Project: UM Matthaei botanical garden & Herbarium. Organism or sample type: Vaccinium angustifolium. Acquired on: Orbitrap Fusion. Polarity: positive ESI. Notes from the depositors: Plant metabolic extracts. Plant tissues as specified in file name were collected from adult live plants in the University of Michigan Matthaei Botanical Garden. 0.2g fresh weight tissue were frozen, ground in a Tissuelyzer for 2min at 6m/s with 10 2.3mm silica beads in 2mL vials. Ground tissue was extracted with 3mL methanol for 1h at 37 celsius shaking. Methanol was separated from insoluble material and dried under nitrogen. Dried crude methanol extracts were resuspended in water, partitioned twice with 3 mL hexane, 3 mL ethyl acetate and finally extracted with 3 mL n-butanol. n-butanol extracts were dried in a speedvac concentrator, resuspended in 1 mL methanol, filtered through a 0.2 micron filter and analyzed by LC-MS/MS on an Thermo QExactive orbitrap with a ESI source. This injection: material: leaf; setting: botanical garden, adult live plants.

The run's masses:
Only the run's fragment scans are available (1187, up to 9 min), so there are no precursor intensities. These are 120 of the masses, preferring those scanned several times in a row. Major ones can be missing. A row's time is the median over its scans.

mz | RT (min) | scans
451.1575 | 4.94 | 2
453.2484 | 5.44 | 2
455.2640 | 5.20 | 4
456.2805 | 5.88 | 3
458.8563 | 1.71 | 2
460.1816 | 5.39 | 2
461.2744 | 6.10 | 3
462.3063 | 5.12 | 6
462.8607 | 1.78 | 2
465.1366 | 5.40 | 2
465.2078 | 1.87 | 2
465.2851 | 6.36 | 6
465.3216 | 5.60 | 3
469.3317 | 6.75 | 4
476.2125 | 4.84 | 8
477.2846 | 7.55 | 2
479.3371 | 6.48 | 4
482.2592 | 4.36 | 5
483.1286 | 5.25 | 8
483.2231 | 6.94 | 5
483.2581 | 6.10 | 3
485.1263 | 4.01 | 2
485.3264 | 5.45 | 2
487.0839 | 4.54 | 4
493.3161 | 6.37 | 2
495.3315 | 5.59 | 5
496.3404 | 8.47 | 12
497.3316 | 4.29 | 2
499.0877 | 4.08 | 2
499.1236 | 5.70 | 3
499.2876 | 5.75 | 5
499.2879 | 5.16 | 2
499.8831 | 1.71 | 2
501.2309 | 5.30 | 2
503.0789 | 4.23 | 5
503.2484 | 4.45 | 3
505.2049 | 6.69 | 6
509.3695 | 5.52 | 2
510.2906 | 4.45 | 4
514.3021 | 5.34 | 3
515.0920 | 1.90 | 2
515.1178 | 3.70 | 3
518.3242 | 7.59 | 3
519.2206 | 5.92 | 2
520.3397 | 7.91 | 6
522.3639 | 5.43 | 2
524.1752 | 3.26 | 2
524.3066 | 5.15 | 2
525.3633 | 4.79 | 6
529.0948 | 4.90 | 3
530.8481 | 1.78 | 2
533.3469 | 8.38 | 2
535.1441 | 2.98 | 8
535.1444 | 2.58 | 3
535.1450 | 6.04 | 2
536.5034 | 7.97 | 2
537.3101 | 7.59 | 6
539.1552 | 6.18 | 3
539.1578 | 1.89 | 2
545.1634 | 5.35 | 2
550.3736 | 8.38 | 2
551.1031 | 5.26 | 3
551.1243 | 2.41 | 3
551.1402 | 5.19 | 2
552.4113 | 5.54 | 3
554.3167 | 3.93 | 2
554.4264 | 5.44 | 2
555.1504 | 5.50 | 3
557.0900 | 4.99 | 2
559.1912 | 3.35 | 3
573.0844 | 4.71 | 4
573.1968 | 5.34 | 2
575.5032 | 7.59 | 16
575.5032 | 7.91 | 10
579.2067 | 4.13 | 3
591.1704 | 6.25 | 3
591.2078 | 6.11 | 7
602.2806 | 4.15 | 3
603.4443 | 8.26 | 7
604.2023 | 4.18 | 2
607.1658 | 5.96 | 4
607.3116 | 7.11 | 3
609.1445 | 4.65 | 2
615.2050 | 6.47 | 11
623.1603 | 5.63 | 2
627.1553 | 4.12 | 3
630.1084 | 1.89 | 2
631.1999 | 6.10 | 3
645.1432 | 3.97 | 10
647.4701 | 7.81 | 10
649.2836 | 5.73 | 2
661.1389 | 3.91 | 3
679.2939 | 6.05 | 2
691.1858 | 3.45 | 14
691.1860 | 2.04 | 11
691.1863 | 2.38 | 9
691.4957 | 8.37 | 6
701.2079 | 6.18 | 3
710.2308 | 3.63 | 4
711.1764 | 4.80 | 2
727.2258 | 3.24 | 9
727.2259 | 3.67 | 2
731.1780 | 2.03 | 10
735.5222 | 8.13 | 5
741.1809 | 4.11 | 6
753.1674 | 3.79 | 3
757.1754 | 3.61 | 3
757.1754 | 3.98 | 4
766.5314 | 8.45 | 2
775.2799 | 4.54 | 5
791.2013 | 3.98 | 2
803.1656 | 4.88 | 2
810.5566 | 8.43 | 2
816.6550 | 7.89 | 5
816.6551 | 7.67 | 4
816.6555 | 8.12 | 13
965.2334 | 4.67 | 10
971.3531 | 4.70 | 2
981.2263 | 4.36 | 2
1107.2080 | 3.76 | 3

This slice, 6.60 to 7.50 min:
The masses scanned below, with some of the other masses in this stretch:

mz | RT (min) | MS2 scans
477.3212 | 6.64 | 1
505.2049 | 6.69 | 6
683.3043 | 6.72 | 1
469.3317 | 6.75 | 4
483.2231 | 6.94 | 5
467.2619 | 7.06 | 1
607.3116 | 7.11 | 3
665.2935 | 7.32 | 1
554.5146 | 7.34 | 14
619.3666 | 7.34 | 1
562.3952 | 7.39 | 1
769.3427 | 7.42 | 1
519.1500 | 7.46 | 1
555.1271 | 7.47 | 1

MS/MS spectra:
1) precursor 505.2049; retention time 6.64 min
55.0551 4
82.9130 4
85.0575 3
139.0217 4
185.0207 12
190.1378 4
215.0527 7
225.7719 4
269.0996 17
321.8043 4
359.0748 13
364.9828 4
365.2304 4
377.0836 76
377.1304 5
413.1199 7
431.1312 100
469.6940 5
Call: Ion C24H34NaO10+, likely [M+Na]+ of C24H34O10; structure open. This scan alone may not settle the call.
Peak assignments: 185.0207: C9H6NaO3+; 215.0527: C7H12NaO6+; 269.0996: C11H18NaO6+; 359.0748: C16H16NaO8+; 377.0836: C16H18NaO9+; 431.1312: C20H24NaO9+ loss of C4H10O

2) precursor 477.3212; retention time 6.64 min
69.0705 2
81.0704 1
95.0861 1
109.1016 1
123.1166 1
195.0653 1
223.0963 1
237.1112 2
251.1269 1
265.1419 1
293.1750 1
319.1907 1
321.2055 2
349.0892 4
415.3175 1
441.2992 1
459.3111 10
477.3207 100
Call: Tentative composition C28H45O6+.
Peak assignments: 69.0705: C5H9+; 81.0704: C6H9+; 95.0861: C7H11+; 109.1016: C8H13+; 123.1166: C9H15+; 195.0653: C10H11O4+; 223.0963: C12H15O4+; 251.1269: C14H19O4+; 293.1750: C17H25O4+; 319.1907: C19H27O4+; 321.2055: C19H29O4+; 441.2992: C28H41O4+ loss of 2 H2O; 459.3111: C28H43O5+ loss of H2O; 477.3207: precursor

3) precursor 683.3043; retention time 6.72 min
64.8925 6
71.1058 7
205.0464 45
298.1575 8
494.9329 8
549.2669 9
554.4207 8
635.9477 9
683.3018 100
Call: Tentative composition C35H48NaO12+. This scan alone may not settle the call.

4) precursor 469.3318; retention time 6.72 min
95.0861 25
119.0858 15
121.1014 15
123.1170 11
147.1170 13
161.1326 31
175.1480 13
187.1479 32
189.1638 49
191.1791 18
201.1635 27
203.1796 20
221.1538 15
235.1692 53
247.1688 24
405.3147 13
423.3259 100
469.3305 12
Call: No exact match. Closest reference: Hederagenin, CC1(C)CCC2(C(=O)O)CCC3(C)C(=CCC4C5(C)CCC(O)C(C)(CO)C5CCC43C)C2C1 ([M+H]+ 473.3625), shifted by -4.0313 (-H4). Likely C30H44O4, observed as [M+H]+. The formula is firmer than the structure.
Peak assignments: 95.0861: C7H11+; 119.0858: C9H11+; 121.1014: C9H13+; 123.1170: C9H15+; 147.1170: C11H15+; 161.1326: C12H17+; 175.1480: C13H19+; 187.1479: C14H19+; 189.1638: C14H21+; 191.1791: C14H23+; 201.1635: C15H21+; 203.1796: C15H23+; 247.1688: C16H23O2+; 405.3147: C29H41O+ loss of CH2O2 + H2O; 423.3259: C29H43O2+ loss of CH2O2; 469.3305: precursor

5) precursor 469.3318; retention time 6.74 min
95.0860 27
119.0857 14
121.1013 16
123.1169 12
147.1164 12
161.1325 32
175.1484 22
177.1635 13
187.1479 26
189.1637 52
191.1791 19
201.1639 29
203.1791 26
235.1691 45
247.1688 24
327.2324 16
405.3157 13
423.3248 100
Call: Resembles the [M+H-H2O]+ spectrum of 3-Hydroxy-11-ursen-28,13-olide (CC1CCC23CCC4(C)C5(C)CCC6C(C)(C)C(O)CCC6(C)C5C=CC4(OC2=O)C3C1C, m/z 437.3414); the precursor differs by +O2. That gives C30H45O4+. Treat the relationship as a lead only.
Peak assignments: 95.0860: C7H11+; 119.0857: C9H11+; 121.1013: C9H13+; 123.1169: C9H15+; 147.1164: C11H15+; 161.1325: C12H17+; 175.1484: C13H19+; 177.1635: C13H21+; 187.1479: C14H19+; 189.1637: C14H21+; 191.1791: C14H23+; 201.1639: C15H21+; 203.1791: C15H23+; 235.1691: C15H23O2+; 247.1688: C16H23O2+; 327.2324: C22H31O2+; 423.3248: C29H43O2+ loss of CH2O2

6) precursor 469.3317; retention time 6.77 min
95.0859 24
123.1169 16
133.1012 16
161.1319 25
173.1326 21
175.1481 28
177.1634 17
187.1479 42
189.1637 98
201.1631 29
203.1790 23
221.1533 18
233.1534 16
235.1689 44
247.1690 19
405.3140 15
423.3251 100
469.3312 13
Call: Ion C30H45O4+, likely [M+H]+ of C30H44O4; structure open. Likely class: Prenol lipids.
Peak assignments: 95.0859: C7H11+; 123.1169: C9H15+; 133.1012: C10H13+; 161.1319: C12H17+; 173.1326: C13H17+; 175.1481: C13H19+; 177.1634: C13H21+; 187.1479: C14H19+; 189.1637: C14H21+; 201.1631: C15H21+; 203.1790: C15H23+; 221.1533: C14H21O2+; 233.1534: C15H21O2+; 235.1689: C15H23O2+; 247.1690: C16H23O2+; 405.3140: C29H41O+ loss of CH2O2 + H2O; 423.3251: C29H43O2+ loss of CH2O2; 469.3312: precursor

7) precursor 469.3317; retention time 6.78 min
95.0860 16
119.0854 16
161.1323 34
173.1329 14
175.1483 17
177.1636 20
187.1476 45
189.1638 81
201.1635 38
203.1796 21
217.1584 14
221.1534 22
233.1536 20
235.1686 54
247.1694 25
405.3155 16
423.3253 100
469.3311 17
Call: Composition C30H45O4+; not identified further.
Peak assignments: 95.0860: C7H11+; 119.0854: C9H11+; 161.1323: C12H17+; 173.1329: C13H17+; 175.1483: C13H19+; 177.1636: C13H21+; 187.1476: C14H19+; 189.1638: C14H21+; 201.1635: C15H21+; 203.1796: C15H23+; 217.1584: C15H21O+; 221.1534: C14H21O2+; 233.1536: C15H21O2+; 235.1686: C15H23O2+; 247.1694: C16H23O2+; 405.3155: C29H41O+ loss of CH2O2 + H2O; 423.3253: C29H43O2+ loss of CH2O2; 469.3311: precursor

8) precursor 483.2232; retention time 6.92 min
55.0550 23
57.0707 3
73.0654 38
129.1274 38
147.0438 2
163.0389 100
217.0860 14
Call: Tentative composition C24H35O10+. Another ion of the same compound would help confirm this.
Peak assignments: 55.0550: C4H7+; 73.0654: C4H9O+; 129.1274: C8H17O+; 163.0389: C9H7O3+; 217.0860: C13H13O3+

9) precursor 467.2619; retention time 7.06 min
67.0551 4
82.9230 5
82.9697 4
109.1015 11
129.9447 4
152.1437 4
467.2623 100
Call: Tentative composition C23H40NaO8+. Another ion of the same compound would help confirm this.

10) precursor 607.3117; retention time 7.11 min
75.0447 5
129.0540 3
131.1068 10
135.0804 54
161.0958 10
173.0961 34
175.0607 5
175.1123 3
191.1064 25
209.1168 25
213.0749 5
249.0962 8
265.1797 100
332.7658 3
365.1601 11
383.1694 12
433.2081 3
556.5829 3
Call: Ion C32H47O11+, likely [M+H]+ of C32H46O11; structure open. Likely class: Benzene and substituted derivatives.
Peak assignments: 75.0447: C3H7O2+; 131.1068: C7H15O2+; 135.0804: C9H11O+; 161.0958: C11H13O+; 173.0961: C12H13O+; 175.0607: C7H11O5+; 191.1064: C12H15O2+; 209.1168: C12H17O3+; 249.0962: C10H17O7+; 265.1797: C16H25O3+; 365.1601: C19H25O7+; 383.1694: C19H27O8+

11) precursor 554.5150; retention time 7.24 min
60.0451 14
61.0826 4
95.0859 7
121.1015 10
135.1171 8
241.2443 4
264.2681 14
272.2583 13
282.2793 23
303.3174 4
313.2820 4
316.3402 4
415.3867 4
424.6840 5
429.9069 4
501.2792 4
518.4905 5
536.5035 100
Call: Ion C34H68NO4+, likely [M+H]+ of C34H67NO4; structure open. Likely class: Sphingolipids.
Peak assignments: 60.0451: C2H6NO+; 95.0859: C7H11+; 121.1015: C9H13+; 135.1171: C10H15+; 264.2681: C18H34N+; 272.2583: C16H34NO2+; 282.2793: C18H36NO+; 536.5035: C34H66NO3+ loss of H2O

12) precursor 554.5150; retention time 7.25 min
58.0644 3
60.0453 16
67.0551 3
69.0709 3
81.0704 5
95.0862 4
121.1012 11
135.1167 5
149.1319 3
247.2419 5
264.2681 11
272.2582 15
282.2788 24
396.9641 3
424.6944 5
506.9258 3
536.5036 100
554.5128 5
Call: Ion C34H68NO4+, likely [M+H]+ of C34H67NO4; structure open.
Peak assignments: 60.0453: C2H6NO+; 81.0704: C6H9+; 95.0862: C7H11+; 121.1012: C9H13+; 135.1167: C10H15+; 247.2419: C18H31+; 264.2681: C18H34N+; 272.2582: C16H34NO2+; 282.2788: C18H36NO+; 536.5036: C34H66NO3+ loss of H2O; 554.5128: precursor

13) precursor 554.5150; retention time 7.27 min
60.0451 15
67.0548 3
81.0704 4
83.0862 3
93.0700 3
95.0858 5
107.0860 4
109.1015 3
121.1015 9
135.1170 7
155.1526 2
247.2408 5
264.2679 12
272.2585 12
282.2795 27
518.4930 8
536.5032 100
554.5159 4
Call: Ion C34H68NO4+, likely [M+H]+ of C34H67NO4; structure open. Likely class: Sphingolipids.
Peak assignments: 60.0451: C2H6NO+; 81.0704: C6H9+; 95.0858: C7H11+; 107.0860: C8H11+; 121.1015: C9H13+; 135.1170: C10H15+; 264.2679: C18H34N+; 272.2585: C16H34NO2+; 282.2795: C18H36NO+; 518.4930: C34H64NO2+ loss of 2 H2O; 536.5032: C34H66NO3+ loss of H2O; 554.5159: precursor

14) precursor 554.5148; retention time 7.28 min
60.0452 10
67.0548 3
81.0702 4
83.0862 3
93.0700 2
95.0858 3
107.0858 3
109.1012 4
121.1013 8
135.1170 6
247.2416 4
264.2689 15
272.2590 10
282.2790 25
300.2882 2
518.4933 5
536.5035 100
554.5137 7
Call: Ion C34H68NO4+, likely [M+H]+ of C34H67NO4; structure open. Likely class: Sphingolipids.
Peak assignments: 60.0452: C2H6NO+; 121.1013: C9H13+; 135.1170: C10H15+; 247.2416: C18H31+; 264.2689: C18H34N+; 272.2590: C16H34NO2+; 282.2790: C18H36NO+; 518.4933: C34H64NO2+ loss of 2 H2O; 536.5035: C34H66NO3+ loss of H2O; 554.5137: precursor

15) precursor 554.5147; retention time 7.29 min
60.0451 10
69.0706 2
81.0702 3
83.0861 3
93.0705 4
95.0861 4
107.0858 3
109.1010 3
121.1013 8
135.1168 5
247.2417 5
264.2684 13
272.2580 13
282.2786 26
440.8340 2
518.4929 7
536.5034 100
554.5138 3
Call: Ion C34H68NO4+, likely [M+H]+ of C34H67NO4; structure open. Likely class: Sphingolipids.
Peak assignments: 60.0451: C2H6NO+; 93.0705: C7H9+; 95.0861: C7H11+; 121.1013: C9H13+; 135.1168: C10H15+; 247.2417: C18H31+; 264.2684: C18H34N+; 272.2580: C16H34NO2+; 282.2786: C18H36NO+; 518.4929: C34H64NO2+ loss of 2 H2O; 536.5034: C34H66NO3+ loss of H2O; 554.5138: precursor

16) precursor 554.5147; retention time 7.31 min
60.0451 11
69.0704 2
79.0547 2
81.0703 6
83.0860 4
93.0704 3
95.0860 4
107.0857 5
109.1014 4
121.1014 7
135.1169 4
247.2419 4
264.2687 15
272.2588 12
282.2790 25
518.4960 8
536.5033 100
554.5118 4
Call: Ion C34H68NO4+, likely [M+H]+ of C34H67NO4; structure open. Likely class: Sphingolipids.
Peak assignments: 60.0451: C2H6NO+; 81.0703: C6H9+; 83.0860: C6H11+; 95.0860: C7H11+; 107.0857: C8H11+; 121.1014: C9H13+; 264.2687: C18H34N+; 272.2588: C16H34NO2+; 282.2790: C18H36NO+; 518.4960: C34H64NO2+ loss of 2 H2O; 536.5033: C34H66NO3+ loss of H2O; 554.5118: precursor

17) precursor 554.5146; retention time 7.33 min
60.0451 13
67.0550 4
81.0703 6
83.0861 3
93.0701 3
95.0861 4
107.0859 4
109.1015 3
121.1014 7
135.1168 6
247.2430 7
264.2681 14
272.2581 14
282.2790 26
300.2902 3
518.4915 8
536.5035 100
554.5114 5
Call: Ion C34H68NO4+, likely [M+H]+ of C34H67NO4; structure open.
Peak assignments: 60.0451: C2H6NO+; 67.0550: C5H7+; 81.0703: C6H9+; 121.1014: C9H13+; 135.1168: C10H15+; 247.2430: C18H31+; 264.2681: C18H34N+; 272.2581: C16H34NO2+; 282.2790: C18H36NO+; 518.4915: C34H64NO2+ loss of 2 H2O; 536.5035: C34H66NO3+ loss of H2O; 554.5114: precursor

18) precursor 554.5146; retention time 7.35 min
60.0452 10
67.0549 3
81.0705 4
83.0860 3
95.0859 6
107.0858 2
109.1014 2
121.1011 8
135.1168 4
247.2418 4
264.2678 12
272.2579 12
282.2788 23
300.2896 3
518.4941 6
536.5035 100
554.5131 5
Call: Ion C34H68NO4+, likely [M+H]+ of C34H67NO4; structure open. Likely class: Sphingolipids.
Peak assignments: 60.0452: C2H6NO+; 95.0859: C7H11+; 121.1011: C9H13+; 135.1168: C10H15+; 264.2678: C18H34N+; 272.2579: C16H34NO2+; 282.2788: C18H36NO+; 518.4941: C34H64NO2+ loss of 2 H2O; 536.5035: C34H66NO3+ loss of H2O; 554.5131: precursor

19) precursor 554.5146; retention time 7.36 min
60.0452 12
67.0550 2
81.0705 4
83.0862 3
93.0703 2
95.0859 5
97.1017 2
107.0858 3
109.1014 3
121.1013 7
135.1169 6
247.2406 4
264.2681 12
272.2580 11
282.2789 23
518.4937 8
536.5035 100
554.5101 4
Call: Ion C34H68NO4+, likely [M+H]+ of C34H67NO4; structure open. Likely class: Sphingolipids.
Peak assignments: 60.0452: C2H6NO+; 81.0705: C6H9+; 95.0859: C7H11+; 121.1013: C9H13+; 135.1169: C10H15+; 264.2681: C18H34N+; 272.2580: C16H34NO2+; 282.2789: C18H36NO+; 518.4937: C34H64NO2+ loss of 2 H2O; 536.5035: C34H66NO3+ loss of H2O; 554.5101: precursor

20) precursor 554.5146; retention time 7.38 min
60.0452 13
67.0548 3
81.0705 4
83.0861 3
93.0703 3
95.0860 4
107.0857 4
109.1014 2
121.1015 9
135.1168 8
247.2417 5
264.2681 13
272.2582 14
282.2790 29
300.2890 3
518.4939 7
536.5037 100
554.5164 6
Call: Ion C34H68NO4+, likely [M+H]+ of C34H67NO4; structure open. Likely class: Sphingolipids.
Peak assignments: 60.0452: C2H6NO+; 95.0860: C7H11+; 121.1015: C9H13+; 135.1168: C10H15+; 247.2417: C18H31+; 264.2681: C18H34N+; 272.2582: C16H34NO2+; 282.2790: C18H36NO+; 518.4939: C34H64NO2+ loss of 2 H2O; 536.5037: C34H66NO3+ loss of H2O; 554.5164: precursor

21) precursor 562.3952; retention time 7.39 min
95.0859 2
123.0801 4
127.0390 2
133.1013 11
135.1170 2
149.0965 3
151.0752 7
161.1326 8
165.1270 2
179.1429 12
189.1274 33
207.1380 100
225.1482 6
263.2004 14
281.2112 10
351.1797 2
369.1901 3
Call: Ion C29H56NO9+, likely [M+NH4]+ of C29H52O9; structure open. This scan alone may not settle the call.
Structure candidates for C29H52O9 [M+NH4]+, most likely first: CCCCCCCCCCCCCCC(CCC(CC(=O)OC(CO)COC(C)=O)OC(C)=O)OC(C)=O (0.07); CCCCCCCCCCCCCC(CCCC(CC(=O)OC(CO)COC(C)=O)OC(C)=O)OC(C)=O (0.05); CCCCCCCCCCCC(CCCCCC(CC(=O)OC(CO)COC(C)=O)OC(C)=O)OC(C)=O (0.04); CCCCCCCCCCCCC(CCCCC(CC(=O)OC(CO)COC(C)=O)OC(C)=O)OC(C)=O (0.03); none of these (0.81)
Peak assignments: 133.1013: C10H13+; 151.0752: C9H11O2+; 161.1326: C12H17+; 179.1429: C12H19O+; 189.1274: C13H17O+; 207.1380: C13H19O2+; 225.1482: C13H21O3+; 263.2004: C17H27O2+; 281.2112: C17H29O3+

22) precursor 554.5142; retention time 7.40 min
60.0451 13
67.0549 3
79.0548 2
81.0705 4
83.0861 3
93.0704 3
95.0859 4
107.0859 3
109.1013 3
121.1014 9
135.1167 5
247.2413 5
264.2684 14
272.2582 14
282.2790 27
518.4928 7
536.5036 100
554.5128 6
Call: Ion C34H68NO4+, likely [M+H]+ of C34H67NO4; structure open.
Peak assignments: 60.0451: C2H6NO+; 81.0705: C6H9+; 95.0859: C7H11+; 121.1014: C9H13+; 135.1167: C10H15+; 247.2413: C18H31+; 264.2684: C18H34N+; 272.2582: C16H34NO2+; 282.2790: C18H36NO+; 518.4928: C34H64NO2+ loss of 2 H2O; 536.5036: C34H66NO3+ loss of H2O; 554.5128: precursor

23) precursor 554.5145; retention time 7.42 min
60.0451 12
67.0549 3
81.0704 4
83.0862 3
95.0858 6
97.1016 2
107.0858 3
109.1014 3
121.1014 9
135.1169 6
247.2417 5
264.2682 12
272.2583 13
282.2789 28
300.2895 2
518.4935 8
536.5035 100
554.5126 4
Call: Ion C34H68NO4+, likely [M+H]+ of C34H67NO4; structure open.
Peak assignments: 60.0451: C2H6NO+; 81.0704: C6H9+; 95.0858: C7H11+; 121.1014: C9H13+; 135.1169: C10H15+; 247.2417: C18H31+; 264.2682: C18H34N+; 272.2583: C16H34NO2+; 282.2789: C18H36NO+; 518.4935: C34H64NO2+ loss of 2 H2O; 536.5035: C34H66NO3+ loss of H2O; 554.5126: precursor

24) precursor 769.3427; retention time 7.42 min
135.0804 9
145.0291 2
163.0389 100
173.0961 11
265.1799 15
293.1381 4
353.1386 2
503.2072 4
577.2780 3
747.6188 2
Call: Ion C41H53O14+, likely [M+H]+ of C41H52O14; structure open.
Peak assignments: 135.0804: C9H11O+; 163.0389: C9H7O3+; 173.0961: C12H13O+; 265.1799: C16H25O3+; 503.2072: C30H31O7+

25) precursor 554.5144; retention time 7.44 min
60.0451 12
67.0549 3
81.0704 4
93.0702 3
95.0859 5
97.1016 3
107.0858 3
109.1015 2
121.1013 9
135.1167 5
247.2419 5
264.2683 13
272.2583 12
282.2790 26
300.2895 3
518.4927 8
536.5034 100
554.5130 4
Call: Ion C34H68NO4+, likely [M+H]+ of C34H67NO4; structure open. Likely class: Sphingolipids.
Peak assignments: 60.0451: C2H6NO+; 95.0859: C7H11+; 121.1013: C9H13+; 135.1167: C10H15+; 247.2419: C18H31+; 264.2683: C18H34N+; 272.2583: C16H34NO2+; 282.2790: C18H36NO+; 518.4927: C34H64NO2+ loss of 2 H2O; 536.5034: C34H66NO3+ loss of H2O; 554.5130: precursor

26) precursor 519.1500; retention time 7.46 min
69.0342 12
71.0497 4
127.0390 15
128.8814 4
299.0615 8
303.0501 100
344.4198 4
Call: Ion C25H27O12+, likely [M+H]+ of C25H26O12; structure open. Likely class: Flavonoids.
Peak assignments: 69.0342: C4H5O+; 127.0390: C6H7O3+; 299.0615: C9H15O11+; 303.0501: C15H11O7+

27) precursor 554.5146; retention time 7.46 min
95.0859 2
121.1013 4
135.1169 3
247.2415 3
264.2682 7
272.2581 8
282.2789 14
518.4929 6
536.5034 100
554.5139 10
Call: Ion C34H68NO4+, likely [M+H]+ of C34H67NO4; structure open. Likely class: Sphingolipids.
Peak assignments: 121.1013: C9H13+; 264.2682: C18H34N+; 272.2581: C16H34NO2+; 282.2789: C18H36NO+; 518.4929: C34H64NO2+ loss of 2 H2O; 536.5034: C34H66NO3+ loss of H2O; 554.5139: precursor

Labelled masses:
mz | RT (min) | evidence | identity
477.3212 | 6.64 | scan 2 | tentatively C28H45O6+
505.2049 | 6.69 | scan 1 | probably C24H34O10 [M+Na]+
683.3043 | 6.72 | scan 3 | tentatively C35H48NaO12+
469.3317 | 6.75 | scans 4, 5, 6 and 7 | probably C30H44O4 [M+H]+
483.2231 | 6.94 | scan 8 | tentatively C24H35O10+
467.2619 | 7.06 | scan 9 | tentatively C23H40NaO8+
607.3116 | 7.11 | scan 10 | probably C32H46O11 [M+H]+
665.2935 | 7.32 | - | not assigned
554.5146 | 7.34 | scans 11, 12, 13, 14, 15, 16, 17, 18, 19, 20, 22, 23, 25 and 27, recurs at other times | probably C34H67NO4 [M+H]+ (perhaps background, or a peak's tail)
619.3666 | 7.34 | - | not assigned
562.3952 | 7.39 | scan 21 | probably C29H52O9 [M+NH4]+
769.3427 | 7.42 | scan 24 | probably C41H52O14 [M+H]+
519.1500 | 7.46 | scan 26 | probably C25H26O12 [M+H]+
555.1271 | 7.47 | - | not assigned